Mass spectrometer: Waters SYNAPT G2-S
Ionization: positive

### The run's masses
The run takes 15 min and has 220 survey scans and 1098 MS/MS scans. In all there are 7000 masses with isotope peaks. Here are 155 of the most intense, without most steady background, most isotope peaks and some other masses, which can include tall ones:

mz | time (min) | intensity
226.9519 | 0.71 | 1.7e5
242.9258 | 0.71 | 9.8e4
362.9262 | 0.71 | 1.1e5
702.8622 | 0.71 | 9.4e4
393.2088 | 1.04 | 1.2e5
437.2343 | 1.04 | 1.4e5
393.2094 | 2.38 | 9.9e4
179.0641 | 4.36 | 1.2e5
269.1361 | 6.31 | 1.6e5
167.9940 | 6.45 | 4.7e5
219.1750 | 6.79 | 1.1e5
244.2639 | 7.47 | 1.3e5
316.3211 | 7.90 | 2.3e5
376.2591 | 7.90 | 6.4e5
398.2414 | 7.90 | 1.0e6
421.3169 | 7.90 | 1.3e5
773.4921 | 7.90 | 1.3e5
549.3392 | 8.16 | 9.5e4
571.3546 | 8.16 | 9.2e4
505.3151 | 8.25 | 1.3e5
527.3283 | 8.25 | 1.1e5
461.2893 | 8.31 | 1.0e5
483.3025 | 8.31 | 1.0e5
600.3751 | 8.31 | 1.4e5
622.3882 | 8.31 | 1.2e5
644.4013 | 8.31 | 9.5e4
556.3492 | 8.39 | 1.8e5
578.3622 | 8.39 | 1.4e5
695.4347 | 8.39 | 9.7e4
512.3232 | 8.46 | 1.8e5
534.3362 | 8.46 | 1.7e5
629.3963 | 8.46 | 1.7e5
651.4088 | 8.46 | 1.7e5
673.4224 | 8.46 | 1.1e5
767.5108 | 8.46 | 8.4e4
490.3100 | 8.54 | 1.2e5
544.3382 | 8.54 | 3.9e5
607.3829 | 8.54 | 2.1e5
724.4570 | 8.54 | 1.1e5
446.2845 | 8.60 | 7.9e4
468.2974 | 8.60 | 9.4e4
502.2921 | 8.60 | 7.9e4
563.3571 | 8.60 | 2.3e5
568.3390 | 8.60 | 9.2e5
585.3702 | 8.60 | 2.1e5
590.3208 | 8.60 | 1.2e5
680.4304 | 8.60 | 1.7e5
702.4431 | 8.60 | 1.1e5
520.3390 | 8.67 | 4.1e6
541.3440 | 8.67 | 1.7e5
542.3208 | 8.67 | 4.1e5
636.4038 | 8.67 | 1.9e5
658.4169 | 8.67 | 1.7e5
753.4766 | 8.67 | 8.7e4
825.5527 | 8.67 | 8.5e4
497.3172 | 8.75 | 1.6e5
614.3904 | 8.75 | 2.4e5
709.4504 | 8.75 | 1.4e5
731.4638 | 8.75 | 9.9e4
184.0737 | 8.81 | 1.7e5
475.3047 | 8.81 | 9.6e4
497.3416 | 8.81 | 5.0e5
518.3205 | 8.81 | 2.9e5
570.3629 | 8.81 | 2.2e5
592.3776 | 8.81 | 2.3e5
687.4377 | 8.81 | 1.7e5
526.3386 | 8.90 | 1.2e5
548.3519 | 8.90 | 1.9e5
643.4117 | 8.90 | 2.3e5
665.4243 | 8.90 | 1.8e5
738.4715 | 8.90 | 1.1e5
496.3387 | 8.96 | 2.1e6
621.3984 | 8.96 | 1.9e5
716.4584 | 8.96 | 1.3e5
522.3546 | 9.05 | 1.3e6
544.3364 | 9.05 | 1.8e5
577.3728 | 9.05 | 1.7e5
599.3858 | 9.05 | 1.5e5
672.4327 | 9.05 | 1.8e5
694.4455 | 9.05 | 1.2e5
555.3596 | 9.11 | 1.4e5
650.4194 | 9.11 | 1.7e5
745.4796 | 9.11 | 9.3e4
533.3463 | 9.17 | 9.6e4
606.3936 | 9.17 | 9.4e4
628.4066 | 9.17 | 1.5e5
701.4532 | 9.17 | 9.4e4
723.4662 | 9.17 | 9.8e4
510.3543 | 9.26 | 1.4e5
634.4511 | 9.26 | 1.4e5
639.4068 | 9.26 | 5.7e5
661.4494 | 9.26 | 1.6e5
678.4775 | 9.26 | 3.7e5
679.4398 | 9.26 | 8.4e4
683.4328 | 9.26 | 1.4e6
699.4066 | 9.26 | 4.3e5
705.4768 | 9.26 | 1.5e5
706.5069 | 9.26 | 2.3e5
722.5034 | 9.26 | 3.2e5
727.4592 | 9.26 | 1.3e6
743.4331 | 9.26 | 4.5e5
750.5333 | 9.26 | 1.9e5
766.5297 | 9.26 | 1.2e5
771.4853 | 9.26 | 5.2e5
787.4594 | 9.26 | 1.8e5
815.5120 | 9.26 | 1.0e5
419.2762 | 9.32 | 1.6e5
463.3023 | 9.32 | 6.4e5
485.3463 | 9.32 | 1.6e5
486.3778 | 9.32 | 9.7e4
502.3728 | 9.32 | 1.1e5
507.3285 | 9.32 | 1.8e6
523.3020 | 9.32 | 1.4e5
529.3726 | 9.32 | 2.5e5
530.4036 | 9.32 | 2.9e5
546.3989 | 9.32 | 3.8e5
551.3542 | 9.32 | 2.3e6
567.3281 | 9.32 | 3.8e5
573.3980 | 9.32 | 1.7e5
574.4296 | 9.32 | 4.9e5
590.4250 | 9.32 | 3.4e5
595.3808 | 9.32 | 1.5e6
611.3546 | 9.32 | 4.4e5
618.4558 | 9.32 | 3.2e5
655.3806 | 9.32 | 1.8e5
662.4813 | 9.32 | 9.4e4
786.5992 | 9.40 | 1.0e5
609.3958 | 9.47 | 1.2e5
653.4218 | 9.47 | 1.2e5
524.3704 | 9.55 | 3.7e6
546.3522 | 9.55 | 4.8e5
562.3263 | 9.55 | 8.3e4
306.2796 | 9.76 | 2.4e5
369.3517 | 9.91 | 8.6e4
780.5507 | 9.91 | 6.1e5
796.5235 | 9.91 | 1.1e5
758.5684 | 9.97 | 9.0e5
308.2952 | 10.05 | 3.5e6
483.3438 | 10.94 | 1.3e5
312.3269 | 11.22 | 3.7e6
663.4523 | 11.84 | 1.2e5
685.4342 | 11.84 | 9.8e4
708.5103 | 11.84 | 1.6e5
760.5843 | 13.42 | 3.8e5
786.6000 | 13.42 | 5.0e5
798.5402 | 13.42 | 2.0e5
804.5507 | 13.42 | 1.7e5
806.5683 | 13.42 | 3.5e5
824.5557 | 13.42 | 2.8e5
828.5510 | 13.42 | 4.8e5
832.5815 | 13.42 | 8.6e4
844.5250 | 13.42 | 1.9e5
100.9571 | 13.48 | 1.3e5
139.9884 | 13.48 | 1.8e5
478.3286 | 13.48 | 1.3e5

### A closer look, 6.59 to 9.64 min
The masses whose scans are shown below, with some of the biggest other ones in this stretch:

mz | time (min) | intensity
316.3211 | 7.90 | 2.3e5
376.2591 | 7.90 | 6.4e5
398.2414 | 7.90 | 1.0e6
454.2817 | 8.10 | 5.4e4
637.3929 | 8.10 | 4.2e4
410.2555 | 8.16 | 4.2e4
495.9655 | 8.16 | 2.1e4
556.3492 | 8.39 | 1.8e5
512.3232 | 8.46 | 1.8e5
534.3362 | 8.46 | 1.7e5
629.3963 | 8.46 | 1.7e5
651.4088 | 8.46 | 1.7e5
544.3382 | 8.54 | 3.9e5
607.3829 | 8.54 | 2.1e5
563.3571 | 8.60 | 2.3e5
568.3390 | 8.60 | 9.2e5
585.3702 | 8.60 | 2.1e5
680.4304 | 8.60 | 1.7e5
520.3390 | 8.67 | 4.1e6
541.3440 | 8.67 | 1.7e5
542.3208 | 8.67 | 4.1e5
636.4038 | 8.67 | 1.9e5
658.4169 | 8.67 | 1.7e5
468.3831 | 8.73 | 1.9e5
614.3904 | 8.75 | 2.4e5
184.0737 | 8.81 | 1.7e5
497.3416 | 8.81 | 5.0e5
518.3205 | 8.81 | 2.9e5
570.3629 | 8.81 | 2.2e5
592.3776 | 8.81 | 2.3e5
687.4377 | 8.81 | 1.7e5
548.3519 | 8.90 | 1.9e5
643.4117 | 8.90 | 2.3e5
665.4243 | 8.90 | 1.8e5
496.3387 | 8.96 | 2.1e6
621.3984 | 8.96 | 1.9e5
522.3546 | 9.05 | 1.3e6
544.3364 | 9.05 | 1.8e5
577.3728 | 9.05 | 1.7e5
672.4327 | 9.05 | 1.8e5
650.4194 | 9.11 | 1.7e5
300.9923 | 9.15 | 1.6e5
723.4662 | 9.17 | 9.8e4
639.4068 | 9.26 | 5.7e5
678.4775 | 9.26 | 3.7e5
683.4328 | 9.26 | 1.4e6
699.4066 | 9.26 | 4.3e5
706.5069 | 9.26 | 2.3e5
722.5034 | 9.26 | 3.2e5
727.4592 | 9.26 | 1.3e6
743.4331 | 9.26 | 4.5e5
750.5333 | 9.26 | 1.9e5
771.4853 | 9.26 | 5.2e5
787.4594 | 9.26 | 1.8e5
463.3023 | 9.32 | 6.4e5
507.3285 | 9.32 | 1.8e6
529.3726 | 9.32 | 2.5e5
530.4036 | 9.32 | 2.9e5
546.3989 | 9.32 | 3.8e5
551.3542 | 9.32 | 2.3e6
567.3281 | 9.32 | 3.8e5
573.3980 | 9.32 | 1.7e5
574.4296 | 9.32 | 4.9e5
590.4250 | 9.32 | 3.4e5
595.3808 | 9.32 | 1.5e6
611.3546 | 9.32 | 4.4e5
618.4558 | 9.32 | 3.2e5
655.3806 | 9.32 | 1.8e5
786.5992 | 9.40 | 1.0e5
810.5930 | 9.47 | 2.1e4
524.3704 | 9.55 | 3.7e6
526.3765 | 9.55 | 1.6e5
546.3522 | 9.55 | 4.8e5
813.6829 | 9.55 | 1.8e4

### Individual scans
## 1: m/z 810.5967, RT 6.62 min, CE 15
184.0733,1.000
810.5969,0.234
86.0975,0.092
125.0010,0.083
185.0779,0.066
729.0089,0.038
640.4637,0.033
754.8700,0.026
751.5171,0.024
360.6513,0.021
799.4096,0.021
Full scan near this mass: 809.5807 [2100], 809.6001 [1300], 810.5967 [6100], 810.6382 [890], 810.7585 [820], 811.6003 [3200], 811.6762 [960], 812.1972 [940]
C46H85NO8P+; most likely C46H84NO8P as [M+H]+. No structure assigned. Confidence 0.71. Class: Glycerophospholipids. This scan alone may not settle the call. The spectrum may be mixed.
Peak formulas, by exact mass: 810.5969 precursor | 184.0733 C5H15NO4P+ | 125.0010 C2H6O4P+ | 86.0975 C5H12N+

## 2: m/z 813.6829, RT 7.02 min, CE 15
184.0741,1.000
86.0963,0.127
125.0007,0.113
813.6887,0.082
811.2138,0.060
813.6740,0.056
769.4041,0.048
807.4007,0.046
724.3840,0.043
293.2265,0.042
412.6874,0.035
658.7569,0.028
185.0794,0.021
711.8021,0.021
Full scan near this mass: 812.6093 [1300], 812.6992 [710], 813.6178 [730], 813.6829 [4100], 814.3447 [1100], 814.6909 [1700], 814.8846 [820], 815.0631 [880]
Lipid SM 42:2;O2 (C47H93N2O6P, [M+H]+); chains and positions are not fixed. Confidence 0.94.
Peak formulas, by exact mass: 813.6887 precursor | 184.0741 C5H15NO4P+ | 125.0007 C2H6O4P+ | 86.0963 C5H12N+

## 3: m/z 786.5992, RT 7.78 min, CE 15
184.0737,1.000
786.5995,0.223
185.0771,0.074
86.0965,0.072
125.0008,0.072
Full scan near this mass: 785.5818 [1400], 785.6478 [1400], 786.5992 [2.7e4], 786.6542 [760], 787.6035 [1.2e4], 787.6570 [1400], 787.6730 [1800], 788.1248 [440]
[M+H]+ of PC 36:2, C44H84NO8P (rule-based lipid annotation).
Peak formulas, by exact mass: 786.5995 precursor | 184.0737 C5H15NO4P+ | 125.0008 C2H6O4P+ | 86.0965 C5H12N+

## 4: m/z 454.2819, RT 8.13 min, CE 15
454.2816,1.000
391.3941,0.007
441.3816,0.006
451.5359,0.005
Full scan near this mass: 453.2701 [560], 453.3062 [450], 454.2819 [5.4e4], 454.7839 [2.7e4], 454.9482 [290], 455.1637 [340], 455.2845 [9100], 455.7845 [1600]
Reads as multiply charged ion. This ion alone may not settle the call. Confidence 0.90.

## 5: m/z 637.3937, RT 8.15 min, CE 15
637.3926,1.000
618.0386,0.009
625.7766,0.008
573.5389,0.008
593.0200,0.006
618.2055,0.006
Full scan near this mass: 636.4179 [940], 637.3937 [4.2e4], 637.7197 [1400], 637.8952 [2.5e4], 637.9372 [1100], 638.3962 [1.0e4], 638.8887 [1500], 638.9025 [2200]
Reads as multiply charged ion. This ion alone may not settle the call. Confidence 0.90.

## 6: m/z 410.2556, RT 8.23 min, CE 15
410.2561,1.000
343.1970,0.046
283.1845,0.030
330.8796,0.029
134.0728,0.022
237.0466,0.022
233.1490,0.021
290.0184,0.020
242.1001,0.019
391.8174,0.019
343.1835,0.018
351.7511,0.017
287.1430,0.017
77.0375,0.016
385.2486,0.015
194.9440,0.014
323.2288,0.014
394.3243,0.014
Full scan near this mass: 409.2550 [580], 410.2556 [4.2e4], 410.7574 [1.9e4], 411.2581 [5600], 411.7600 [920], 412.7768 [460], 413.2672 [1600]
Unassigned.

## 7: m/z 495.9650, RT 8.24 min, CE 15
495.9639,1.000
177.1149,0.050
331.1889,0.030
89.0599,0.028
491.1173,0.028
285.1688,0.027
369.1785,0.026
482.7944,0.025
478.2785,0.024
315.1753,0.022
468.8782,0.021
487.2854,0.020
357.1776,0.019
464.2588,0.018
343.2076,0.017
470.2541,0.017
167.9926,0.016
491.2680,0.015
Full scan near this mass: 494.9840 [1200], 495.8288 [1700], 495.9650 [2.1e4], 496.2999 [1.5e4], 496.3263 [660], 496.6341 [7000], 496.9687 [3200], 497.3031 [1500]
Reads as multiply charged ion. This ion alone may not settle the call. Confidence 0.90. The spectrum may be mixed.

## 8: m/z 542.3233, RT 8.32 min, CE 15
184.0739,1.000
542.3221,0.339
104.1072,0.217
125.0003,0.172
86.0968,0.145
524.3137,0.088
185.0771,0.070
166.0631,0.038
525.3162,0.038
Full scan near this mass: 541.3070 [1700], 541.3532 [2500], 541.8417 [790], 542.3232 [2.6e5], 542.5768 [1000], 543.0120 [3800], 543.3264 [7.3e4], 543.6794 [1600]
Lipid: LPC 20:5 (C28H48NO7P, [M+H]+).
Peak formulas, by exact mass: 542.3221 precursor | 524.3137 C28H47NO6P+ (loss of H2O) | 184.0739 C5H15NO4P+ | 125.0003 C2H6O4P+ | 104.1072 C5H14NO+ | 86.0968 C5H12N+

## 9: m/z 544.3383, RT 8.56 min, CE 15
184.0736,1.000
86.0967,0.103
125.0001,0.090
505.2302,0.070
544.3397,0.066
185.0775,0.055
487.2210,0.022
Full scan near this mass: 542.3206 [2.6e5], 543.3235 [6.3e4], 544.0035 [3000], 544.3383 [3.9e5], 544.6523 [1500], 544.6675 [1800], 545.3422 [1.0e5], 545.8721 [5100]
Tentatively the lipid LPC 20:4 (C28H50NO7P, [M+H]+). Confidence 0.53.
Peak formulas, by exact mass: 544.3397 precursor | 184.0736 C5H15NO4P+ | 125.0001 C2H6O4P+ | 86.0967 C5H12N+

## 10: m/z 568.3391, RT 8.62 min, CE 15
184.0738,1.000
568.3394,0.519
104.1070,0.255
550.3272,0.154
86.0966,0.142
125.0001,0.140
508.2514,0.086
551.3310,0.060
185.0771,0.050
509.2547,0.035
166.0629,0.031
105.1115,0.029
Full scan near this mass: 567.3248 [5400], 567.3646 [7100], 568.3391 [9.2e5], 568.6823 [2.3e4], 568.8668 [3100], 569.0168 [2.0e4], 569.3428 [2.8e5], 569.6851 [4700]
Lipid: LPC 22:6 (C30H50NO7P, [M+H]+).
Peak formulas, by exact mass: 568.3394 precursor | 550.3272 C30H49NO6P+ (loss of H2O) | 184.0738 C5H15NO4P+ | 125.0001 C2H6O4P+ | 104.1070 C5H14NO+ | 86.0966 C5H12N+

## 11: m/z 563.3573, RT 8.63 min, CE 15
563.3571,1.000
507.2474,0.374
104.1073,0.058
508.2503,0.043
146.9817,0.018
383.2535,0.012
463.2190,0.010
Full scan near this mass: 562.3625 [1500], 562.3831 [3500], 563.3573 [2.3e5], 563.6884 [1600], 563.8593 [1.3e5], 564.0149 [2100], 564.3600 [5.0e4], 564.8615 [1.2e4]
Reads as multiply charged ion. This ion alone may not settle the call. Confidence 0.90.

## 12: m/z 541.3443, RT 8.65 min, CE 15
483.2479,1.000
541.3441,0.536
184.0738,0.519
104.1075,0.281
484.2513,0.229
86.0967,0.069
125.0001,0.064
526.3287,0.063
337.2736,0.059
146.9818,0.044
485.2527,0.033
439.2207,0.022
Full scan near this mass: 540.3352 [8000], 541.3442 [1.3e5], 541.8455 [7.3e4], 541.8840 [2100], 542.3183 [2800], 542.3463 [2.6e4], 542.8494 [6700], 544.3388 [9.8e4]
Unassigned.

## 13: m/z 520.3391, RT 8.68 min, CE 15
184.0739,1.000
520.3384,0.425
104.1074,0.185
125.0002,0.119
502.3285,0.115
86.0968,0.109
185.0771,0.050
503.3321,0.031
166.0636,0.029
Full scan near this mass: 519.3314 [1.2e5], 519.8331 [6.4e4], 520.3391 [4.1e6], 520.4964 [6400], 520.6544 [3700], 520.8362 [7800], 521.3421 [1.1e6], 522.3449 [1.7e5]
Level 3: LPC 18:2 | C26H50NO7P | [M+H]+. Double-bond position and branching are not determined.
Peak formulas, by exact mass: 520.3384 precursor | 502.3285 C26H49NO6P+ (loss of H2O) | 184.0739 C5H15NO4P+ | 125.0002 C2H6O4P+ | 104.1074 C5H14NO+ | 86.0968 C5H12N+

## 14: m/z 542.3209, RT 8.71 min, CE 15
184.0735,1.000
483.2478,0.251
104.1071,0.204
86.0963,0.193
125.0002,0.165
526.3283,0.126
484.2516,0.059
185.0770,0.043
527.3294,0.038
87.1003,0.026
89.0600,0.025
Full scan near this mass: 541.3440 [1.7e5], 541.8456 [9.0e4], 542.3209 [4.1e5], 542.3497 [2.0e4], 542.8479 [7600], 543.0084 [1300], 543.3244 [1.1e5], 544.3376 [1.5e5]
Appears at about the same time as scan 13, and the two masses fit one molecule, C26H50NO7P, as [M+H]+ there and [M+Na]+ here. The ion is then C26H50NNaO7P+.
Peak formulas, by exact mass: 483.2478 C23H41NaO7P+ (loss of C3H9N) | 104.1071 C5H14NO+ | 86.0963 C5H12N+

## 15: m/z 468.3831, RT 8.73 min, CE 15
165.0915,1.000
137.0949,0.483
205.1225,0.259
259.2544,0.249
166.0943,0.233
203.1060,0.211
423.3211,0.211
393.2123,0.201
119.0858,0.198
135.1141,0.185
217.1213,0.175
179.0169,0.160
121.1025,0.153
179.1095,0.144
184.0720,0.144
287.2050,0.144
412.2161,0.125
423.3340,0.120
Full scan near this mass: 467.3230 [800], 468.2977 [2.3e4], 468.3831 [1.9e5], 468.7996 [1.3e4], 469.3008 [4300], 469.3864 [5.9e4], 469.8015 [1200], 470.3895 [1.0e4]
Unknown.

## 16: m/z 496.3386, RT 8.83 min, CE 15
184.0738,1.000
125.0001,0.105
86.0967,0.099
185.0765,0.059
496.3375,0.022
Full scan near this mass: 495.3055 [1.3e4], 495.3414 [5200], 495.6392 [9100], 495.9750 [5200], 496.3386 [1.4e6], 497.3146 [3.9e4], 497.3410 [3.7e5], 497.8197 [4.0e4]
Composition C24H51NO7P+; not identified further. Confidence 1.00. Class: Glycerophospholipids.
Peak formulas, by exact mass: 496.3375 precursor | 184.0738 C5H15NO4P+ | 125.0001 C2H6O4P+ | 86.0967 C5H12N+

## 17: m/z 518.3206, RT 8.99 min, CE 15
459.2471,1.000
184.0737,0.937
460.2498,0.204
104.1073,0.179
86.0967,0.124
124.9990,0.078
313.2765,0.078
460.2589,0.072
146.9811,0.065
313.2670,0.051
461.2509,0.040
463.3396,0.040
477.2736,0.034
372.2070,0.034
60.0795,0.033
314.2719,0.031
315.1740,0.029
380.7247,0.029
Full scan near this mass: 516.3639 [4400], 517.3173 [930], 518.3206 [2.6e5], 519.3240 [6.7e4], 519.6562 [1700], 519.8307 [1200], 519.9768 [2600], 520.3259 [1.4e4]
Composition C24H50NNaO7P+; not identified further. Confidence 1.00. Class: Glycerophospholipids.
Peak formulas, by exact mass: 459.2471 C21H41NaO7P+ (loss of C3H9N) | 146.9811 C2H5NaO4P+ | 104.1073 C5H14NO+ | 86.0967 C5H12N+

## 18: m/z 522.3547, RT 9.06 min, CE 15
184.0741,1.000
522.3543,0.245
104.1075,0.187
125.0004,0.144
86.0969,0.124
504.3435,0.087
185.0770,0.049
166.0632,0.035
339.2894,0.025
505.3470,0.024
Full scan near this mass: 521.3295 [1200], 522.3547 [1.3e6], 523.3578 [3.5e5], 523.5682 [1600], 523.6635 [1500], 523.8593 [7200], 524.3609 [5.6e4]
Level 3: LPC 18:1 | C26H52NO7P | [M+H]+.
Peak formulas, by exact mass: 522.3543 precursor | 504.3435 C26H51NO6P+ (loss of H2O) | 184.0741 C5H15NO4P+ | 125.0004 C2H6O4P+ | 104.1075 C5H14NO+ | 86.0969 C5H12N+

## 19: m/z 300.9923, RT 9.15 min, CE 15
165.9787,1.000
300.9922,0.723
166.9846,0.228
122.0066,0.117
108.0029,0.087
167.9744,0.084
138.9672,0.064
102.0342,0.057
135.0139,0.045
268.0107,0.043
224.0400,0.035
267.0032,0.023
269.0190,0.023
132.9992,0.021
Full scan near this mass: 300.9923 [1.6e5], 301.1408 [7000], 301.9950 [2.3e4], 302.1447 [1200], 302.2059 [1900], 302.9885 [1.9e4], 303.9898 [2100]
C14H9N2S3+; most likely C14H8N2S3 as [M+H]+. No structure assigned. Confidence 0.93.
Possible structures for C14H8N2S3 [M+H]+ (probability): 2-(1,3-benzothiazol-2-ylsulfanyl)-1,3-benzothiazole, c1ccc2sc(Sc3nc4ccccc4s3)nc2c1 35% | 1-isothiocyanato-4-(4-isothiocyanatophenyl)sulfanylbenzene, S=C=Nc1ccc(Sc2ccc(N=C=S)cc2)cc1 6% | other 59%
Peak formulas, by exact mass: 300.9922 precursor | 165.9787 C7H4NS2+ | 122.0066 C6H4NS+ | 102.0342 C7H4N+

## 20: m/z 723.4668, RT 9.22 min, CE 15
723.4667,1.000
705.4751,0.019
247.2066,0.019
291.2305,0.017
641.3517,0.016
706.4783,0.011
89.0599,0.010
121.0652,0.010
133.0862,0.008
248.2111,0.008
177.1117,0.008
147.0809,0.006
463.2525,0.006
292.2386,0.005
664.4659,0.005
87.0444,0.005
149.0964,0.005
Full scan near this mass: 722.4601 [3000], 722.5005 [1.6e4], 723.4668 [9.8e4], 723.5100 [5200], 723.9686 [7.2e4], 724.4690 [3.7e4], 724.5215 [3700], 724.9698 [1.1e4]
Reads as multiply charged ion. This ion alone may not settle the call. Confidence 0.90. The spectrum may be mixed.

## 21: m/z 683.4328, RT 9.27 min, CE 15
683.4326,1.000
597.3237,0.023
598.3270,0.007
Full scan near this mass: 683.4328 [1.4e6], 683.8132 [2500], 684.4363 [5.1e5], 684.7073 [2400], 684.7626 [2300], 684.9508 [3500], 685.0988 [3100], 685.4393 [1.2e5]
Tentatively CCCCCCCCCc1ccc(OCCOCCOCCOCCOCCOCCOCCOCCOCCOCCO)cc1 (C35H64O11, [M+Na]+). This ion alone may not settle the call. Confidence 0.62.
Peak formulas, by exact mass: 683.4326 precursor | 597.3237 C29H50NaO11+ (loss of C6H14)

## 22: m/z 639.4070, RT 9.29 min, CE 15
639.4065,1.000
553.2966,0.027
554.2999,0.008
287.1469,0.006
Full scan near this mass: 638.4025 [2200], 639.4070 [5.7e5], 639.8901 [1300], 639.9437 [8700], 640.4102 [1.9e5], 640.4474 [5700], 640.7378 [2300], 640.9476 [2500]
Nonoxynol-9, CCCCCCCCCc1ccc(OCCOCCOCCOCCOCCOCCOCCOCCOCCO)cc1 or a close isomer (C33H60O10, [M+Na]+). This ion alone may not settle the call. Confidence 0.92.
Peak formulas, by exact mass: 639.4065 precursor | 553.2966 C27H46NaO10+ (loss of C6H14) | 287.1469 C12H24NaO6+

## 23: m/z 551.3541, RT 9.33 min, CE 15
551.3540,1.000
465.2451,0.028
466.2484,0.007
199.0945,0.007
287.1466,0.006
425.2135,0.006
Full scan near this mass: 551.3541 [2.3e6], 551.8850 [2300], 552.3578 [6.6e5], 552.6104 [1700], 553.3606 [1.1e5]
Ion formula probably C29H52NaO8+. Confidence 0.55.
Peak formulas, by exact mass: 551.3540 precursor | 465.2451 C23H38NaO8+ (loss of C6H14) | 425.2135 C20H34NaO8+ | 287.1466 C12H24NaO6+ | 199.0945 C8H16NaO4+

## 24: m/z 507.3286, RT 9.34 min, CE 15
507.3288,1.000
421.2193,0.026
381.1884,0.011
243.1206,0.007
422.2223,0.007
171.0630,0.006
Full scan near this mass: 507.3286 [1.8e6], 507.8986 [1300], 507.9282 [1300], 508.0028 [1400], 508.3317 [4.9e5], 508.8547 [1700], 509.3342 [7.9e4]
Ion formula probably C27H48NaO7+. Confidence 0.64.
Peak formulas, by exact mass: 507.3288 precursor | 421.2193 C21H34NaO7+ (loss of C6H14) | 381.1884 C18H30NaO7+ | 243.1206 C10H20NaO5+ | 171.0630 C6H12NaO4+

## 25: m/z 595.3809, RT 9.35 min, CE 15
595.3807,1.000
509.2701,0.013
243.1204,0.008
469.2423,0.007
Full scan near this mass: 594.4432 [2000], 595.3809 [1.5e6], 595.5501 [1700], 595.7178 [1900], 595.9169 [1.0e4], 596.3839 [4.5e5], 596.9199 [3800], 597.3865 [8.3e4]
C31H56NaO9+; most likely C31H56O9 as [M+Na]+. No structure assigned. This ion alone may not settle the call. Confidence 0.73.
Peak formulas, by exact mass: 595.3807 precursor | 509.2701 C25H42NaO9+ (loss of C6H14) | 469.2423 C22H38NaO9+ | 243.1204 C10H20NaO5+

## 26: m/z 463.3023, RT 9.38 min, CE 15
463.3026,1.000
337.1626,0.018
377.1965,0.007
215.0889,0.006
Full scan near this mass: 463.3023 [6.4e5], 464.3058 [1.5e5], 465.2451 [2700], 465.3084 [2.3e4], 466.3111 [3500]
C25H44NaO6+; most likely C25H44O6 as [M+Na]+. No structure assigned. This scan alone may not settle the call. Confidence 0.91.
Possible structures for C25H44O6 [M+Na]+ (probability): CCCCCCC(C)(C)c1ccc(OCCOCCOCCOCCOCCO)cc1 25% | CCC(C)(CC(C)(C)C)c1ccc(OCCOCCOCCOCCOCCO)cc1 (in silico) 3% | other 72%
Peak formulas, by exact mass: 463.3026 precursor | 377.1965 C19H30NaO6+ (loss of C6H14) | 337.1626 C16H26NaO6+ | 215.0889 C8H16NaO5+

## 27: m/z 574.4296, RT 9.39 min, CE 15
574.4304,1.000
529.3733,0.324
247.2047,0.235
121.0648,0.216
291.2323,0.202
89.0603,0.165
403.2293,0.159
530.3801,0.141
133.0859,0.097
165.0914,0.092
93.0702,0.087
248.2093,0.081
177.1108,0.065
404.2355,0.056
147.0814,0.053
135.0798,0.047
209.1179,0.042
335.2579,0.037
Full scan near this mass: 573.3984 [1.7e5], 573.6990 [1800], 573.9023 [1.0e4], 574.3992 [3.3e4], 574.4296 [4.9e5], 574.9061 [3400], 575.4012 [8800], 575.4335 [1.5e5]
Tentatively CCCCCCCCCc1ccc(OCCOCCOCCOCCOCCOCCOCCOCC)cc1 or a related isomer (C31H56O8, [M+NH4]+). Confidence 0.51.
Peak formulas, by exact mass: 574.4304 precursor | 529.3733 C29H53O8+ (loss of C2H7N) | 291.2323 C19H31O2+ | 247.2047 C17H27O+ | 209.1179 C12H17O3+ | 165.0914 C10H13O2+ | 147.0814 C10H11O+ | 135.0798 C9H11O+ | 121.0648 C8H9O+ | 93.0702 C7H9+

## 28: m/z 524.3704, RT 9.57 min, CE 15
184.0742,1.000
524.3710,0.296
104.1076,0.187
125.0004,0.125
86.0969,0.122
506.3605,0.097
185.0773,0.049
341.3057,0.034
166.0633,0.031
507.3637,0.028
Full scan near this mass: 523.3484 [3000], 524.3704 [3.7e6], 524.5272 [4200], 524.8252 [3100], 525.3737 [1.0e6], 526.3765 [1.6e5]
Level 3: LPC 18:0 | C26H54NO7P | [M+H]+.
Peak formulas, by exact mass: 524.3710 precursor | 506.3605 C26H53NO6P+ (loss of H2O) | 184.0742 C5H15NO4P+ | 125.0004 C2H6O4P+ | 104.1076 C5H14NO+ | 86.0969 C5H12N+

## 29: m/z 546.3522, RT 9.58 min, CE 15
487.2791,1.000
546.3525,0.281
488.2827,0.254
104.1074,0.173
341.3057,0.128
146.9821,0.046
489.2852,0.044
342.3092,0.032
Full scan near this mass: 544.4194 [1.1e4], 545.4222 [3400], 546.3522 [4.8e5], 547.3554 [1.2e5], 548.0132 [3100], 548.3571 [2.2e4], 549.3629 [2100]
Elutes with scan 28, and together they fit one molecule, C26H54NO7P, as [M+H]+ there and [M+Na]+ here. [M+Na]+ of LPC 18:0, C26H54NO7P; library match, given at the level the spectrum supports.
Peak formulas, by exact mass: 546.3525 precursor | 487.2791 C23H45NaO7P+ (loss of C3H9N) | 341.3057 C21H41O3+ | 146.9821 C2H5NaO4P+ | 104.1074 C5H14NO+

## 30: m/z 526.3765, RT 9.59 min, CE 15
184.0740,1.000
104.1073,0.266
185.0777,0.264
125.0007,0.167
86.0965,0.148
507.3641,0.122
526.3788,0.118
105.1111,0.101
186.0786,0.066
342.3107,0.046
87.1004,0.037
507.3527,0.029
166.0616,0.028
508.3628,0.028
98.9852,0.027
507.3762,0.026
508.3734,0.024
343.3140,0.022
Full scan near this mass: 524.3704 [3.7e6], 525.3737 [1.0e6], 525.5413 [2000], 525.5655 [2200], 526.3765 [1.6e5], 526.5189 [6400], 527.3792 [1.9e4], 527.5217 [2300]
Composition C26H55NO7P+; not identified further. Confidence 0.95. Class: Glycerophospholipids. What was isolated is the M+2 isotope of that ion.

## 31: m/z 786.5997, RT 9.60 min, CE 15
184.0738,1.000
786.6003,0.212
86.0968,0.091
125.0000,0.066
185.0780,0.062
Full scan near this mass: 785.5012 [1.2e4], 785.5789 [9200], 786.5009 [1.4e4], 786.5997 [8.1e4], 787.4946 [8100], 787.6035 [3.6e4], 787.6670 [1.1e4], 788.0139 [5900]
Composition C44H85NO8P+; not identified further. Confidence 1.00. Class: Glycerophospholipids.
Peak formulas, by exact mass: 786.6003 precursor | 184.0738 C5H15NO4P+ | 125.0000 C2H6O4P+ | 86.0968 C5H12N+

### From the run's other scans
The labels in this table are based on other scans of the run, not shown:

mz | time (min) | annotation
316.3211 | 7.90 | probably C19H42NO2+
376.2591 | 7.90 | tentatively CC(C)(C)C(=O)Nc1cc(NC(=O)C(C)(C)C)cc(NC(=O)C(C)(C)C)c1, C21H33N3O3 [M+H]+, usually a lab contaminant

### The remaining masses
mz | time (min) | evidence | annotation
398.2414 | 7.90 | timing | probably [M+Na]+ of the molecule that gives 376.2591 (C21H33N3O3), usually a lab contaminant
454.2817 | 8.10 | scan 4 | probably a multiply charged ion, in a PEG-type series, so probably a contaminant
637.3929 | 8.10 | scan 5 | probably a multiply charged ion, in a PEG-type series, so probably a contaminant
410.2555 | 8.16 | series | probably an ethoxylated polymer, in a series 44.026 Da apart in neutral mass
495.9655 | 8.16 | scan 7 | probably a multiply charged ion, in a PEG-type series, so probably a contaminant
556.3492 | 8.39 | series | probably an ethoxylated polymer, in a series 44.026 Da apart in neutral mass
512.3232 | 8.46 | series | probably an ethoxylated polymer, in a series 44.026 Da apart in neutral mass
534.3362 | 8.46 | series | probably an ethoxylated polymer, in a series 44.026 Da apart in neutral mass
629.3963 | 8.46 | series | probably an ethoxylated polymer, in a series 44.026 Da apart in neutral mass
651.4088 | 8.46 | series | probably an ethoxylated polymer, in a series 44.026 Da apart in neutral mass
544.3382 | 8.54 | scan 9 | tentatively LPC 20:4, C28H50NO7P [M+H]+
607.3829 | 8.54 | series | probably an ethoxylated polymer, in a series 44.026 Da apart in neutral mass
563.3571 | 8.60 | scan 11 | probably a multiply charged ion, in a PEG-type series, so probably a contaminant
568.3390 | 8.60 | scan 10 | LPC 22:6, C30H50NO7P [M+H]+
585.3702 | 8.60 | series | probably an ethoxylated polymer, in a series 44.026 Da apart in neutral mass
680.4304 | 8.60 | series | probably an ethoxylated polymer, in a series 44.026 Da apart in neutral mass
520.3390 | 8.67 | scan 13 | LPC 18:2, C26H50NO7P [M+H]+
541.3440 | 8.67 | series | probably an ethoxylated polymer, in a series 44.026 Da apart in neutral mass
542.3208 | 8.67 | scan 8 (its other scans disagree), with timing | LPC 20:5, C28H48NO7P [M+H]+, though it may just be [M+Na]+ of the molecule that gives 520.3390 (LPC 18:2)
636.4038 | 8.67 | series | probably an ethoxylated polymer, in a series 44.026 Da apart in neutral mass
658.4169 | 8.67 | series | probably an ethoxylated polymer, in a series 44.026 Da apart in neutral mass
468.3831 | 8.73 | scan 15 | no label
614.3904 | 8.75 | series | probably an ethoxylated polymer, in a series 44.026 Da apart in neutral mass
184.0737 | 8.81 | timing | probably an in-source fragment of the molecule that gives 518.3205 (C24H50NNaO7P+)
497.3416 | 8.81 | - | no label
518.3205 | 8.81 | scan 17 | C24H50NNaO7P+
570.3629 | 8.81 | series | probably an ethoxylated polymer, in a series 44.026 Da apart in neutral mass
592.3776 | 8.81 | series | probably an ethoxylated polymer, in a series 44.026 Da apart in neutral mass
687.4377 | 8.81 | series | probably an ethoxylated polymer, in a series 44.026 Da apart in neutral mass
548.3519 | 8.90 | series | probably an ethoxylated polymer, in a series 44.026 Da apart in neutral mass
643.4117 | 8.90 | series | probably an ethoxylated polymer, in a series 44.026 Da apart in neutral mass
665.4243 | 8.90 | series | probably an ethoxylated polymer, in a series 44.026 Da apart in neutral mass
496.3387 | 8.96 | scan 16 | C24H51NO7P+
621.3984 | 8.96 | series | probably an ethoxylated polymer, in a series 44.026 Da apart in neutral mass
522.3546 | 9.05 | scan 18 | LPC 18:1, C26H52NO7P [M+H]+, though it lies in a PEG-type series
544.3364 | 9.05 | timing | probably [M+Na]+ of the molecule that gives 522.3546 (LPC 18:1), though it lies in a PEG-type series
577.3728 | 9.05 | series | probably an ethoxylated polymer, in a series 44.026 Da apart in neutral mass
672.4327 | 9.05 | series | probably an ethoxylated polymer, in a series 44.026 Da apart in neutral mass
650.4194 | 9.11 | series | probably an ethoxylated polymer, in a series 44.026 Da apart in neutral mass
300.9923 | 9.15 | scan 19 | probably C14H8N2S3 [M+H]+
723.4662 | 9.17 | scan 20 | probably a multiply charged ion, in a PEG-type series, so probably a contaminant
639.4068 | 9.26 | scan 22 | likely Nonoxynol-9 or an isomer, C33H60O10 [M+Na]+, usually a lab contaminant
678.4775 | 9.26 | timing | probably [M+NH4]+ of the molecule that gives 683.4328 (C35H64O11), usually a lab contaminant
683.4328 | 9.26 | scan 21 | tentatively CCCCCCCCCc1ccc(OCCOCCOCCOCCOCCOCCOCCOCCOCCOCCO)cc1, C35H64O11 [M+Na]+, usually a lab contaminant
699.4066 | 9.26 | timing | probably [M+K]+ of the molecule that gives 683.4328 (C35H64O11), usually a lab contaminant
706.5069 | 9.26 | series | probably an ethoxylated polymer, in a series 44.026 Da apart in neutral mass
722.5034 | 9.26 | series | probably an ethoxylated polymer, in a series 44.026 Da apart in neutral mass
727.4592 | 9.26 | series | probably an ethoxylated polymer, in a series 44.026 Da apart in neutral mass
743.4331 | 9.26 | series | probably an ethoxylated polymer, in a series 44.026 Da apart in neutral mass
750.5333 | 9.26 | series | probably an ethoxylated polymer, in a series 44.026 Da apart in neutral mass
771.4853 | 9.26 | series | probably an ethoxylated polymer, in a series 44.026 Da apart in neutral mass
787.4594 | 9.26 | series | probably an ethoxylated polymer, in a series 44.026 Da apart in neutral mass
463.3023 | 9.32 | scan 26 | probably C25H44O6 [M+Na]+, in a PEG-type series, so probably a contaminant
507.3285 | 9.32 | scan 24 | tentatively C27H48NaO7+, in a PEG-type series, so probably a contaminant
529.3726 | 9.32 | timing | probably an in-source fragment of the molecule that gives 574.4296 (tentatively CCCCCCCCCc1ccc(OCCOCCOCCOCCOCCOCCOCCOCC)cc1 or an isomer), usually a lab contaminant
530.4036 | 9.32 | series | probably an ethoxylated polymer, in a series 44.026 Da apart in neutral mass
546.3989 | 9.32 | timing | probably [M+NH4]+ of the molecule that gives 551.3542 (tentatively C29H52O8), in a PEG-type series, so probably a contaminant
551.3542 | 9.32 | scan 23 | tentatively C29H52NaO8+, which with 546.3989 and 567.3281 fits [M+Na]+ of C29H52O8, in a PEG-type series, so probably a contaminant
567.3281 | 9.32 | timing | probably [M+K]+ of the molecule that gives 551.3542 (tentatively C29H52O8), in a PEG-type series, so probably a contaminant
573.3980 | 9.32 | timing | probably [M+H]+ of the molecule that gives 595.3808 (C31H56O9), in a PEG-type series, so probably a contaminant
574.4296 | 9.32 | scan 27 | tentatively CCCCCCCCCc1ccc(OCCOCCOCCOCCOCCOCCOCCOCC)cc1 or an isomer, C31H56O8 [M+NH4]+, usually a lab contaminant
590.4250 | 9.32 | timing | probably [M+NH4]+ of the molecule that gives 595.3808 (C31H56O9), in a PEG-type series, so probably a contaminant
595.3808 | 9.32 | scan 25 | probably C31H56O9 [M+Na]+, in a PEG-type series, so probably a contaminant
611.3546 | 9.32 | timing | probably [M+K]+ of the molecule that gives 595.3808 (C31H56O9), in a PEG-type series, so probably a contaminant
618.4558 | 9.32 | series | probably an ethoxylated polymer, in a series 44.026 Da apart in neutral mass
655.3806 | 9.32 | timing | probably [M+K]+ of the molecule that gives 639.4068 (likely Nonoxynol-9 or an isomer), usually a lab contaminant
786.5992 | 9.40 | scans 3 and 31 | PC 36:2, C44H84NO8P [M+H]+
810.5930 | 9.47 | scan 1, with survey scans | probably an isotope peak of 808.5828, and not the ion that its scan alone suggests
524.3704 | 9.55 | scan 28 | LPC 18:0, C26H54NO7P [M+H]+
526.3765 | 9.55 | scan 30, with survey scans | probably an isotope peak of 524.3704
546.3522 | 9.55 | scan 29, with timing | probably [M+Na]+ of the molecule that gives 524.3704 (LPC 18:0)
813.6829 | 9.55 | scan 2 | SM 42:2;O2, C47H93N2O6P [M+H]+

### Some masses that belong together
- At 7.90 min, 2 masses probably come from one molecule, tentatively CC(C)(C)C(=O)Nc1cc(NC(=O)C(C)(C)C)cc(NC(=O)C(C)(C)C)c1 (C21H33N3O3), usually a lab contaminant: 376.2591 [M+H]+ and 398.2414 [M+Na]+.
- At 9.05 min, 2 masses probably come from one molecule, LPC 18:1 (C26H52NO7P), though it lies in a PEG-type series: 522.3546 [M+H]+ and 544.3364 [M+Na]+.
- At 9.26 min, 2 masses probably come from one molecule, likely Nonoxynol-9 or an isomer (C33H60O10), usually a lab contaminant: 639.4068 [M+Na]+ and 655.3806 [M+K]+.
- At 9.26 min, 3 masses probably come from one molecule, tentatively CCCCCCCCCc1ccc(OCCOCCOCCOCCOCCOCCOCCOCCOCCOCCO)cc1 (C35H64O11), usually a lab contaminant: 683.4328 [M+Na]+, 678.4775 [M+NH4]+ and 699.4066 [M+K]+.
- At 9.32 min, 2 masses probably come from one molecule, tentatively CCCCCCCCCc1ccc(OCCOCCOCCOCCOCCOCCOCCOCC)cc1 or an isomer (C31H56O8), usually a lab contaminant: 574.4296 [M+NH4]+ and 529.3726 fragment.
- At 9.32 min, 4 masses probably come from one molecule, C31H56O9, in a PEG-type series, so probably a contaminant: 595.3808 [M+Na]+, 573.3980 [M+H]+, 590.4250 [M+NH4]+ and 611.3546 [M+K]+.
- At 9.32 min, 3 masses probably come from one molecule, C29H52O8, in a PEG-type series, so probably a contaminant: 551.3542 [M+Na]+, 546.3989 [M+NH4]+ and 567.3281 [M+K]+.
- At 9.55 min, 2 masses probably come from one molecule, LPC 18:0 (C26H54NO7P): 524.3704 [M+H]+ and 546.3522 [M+Na]+.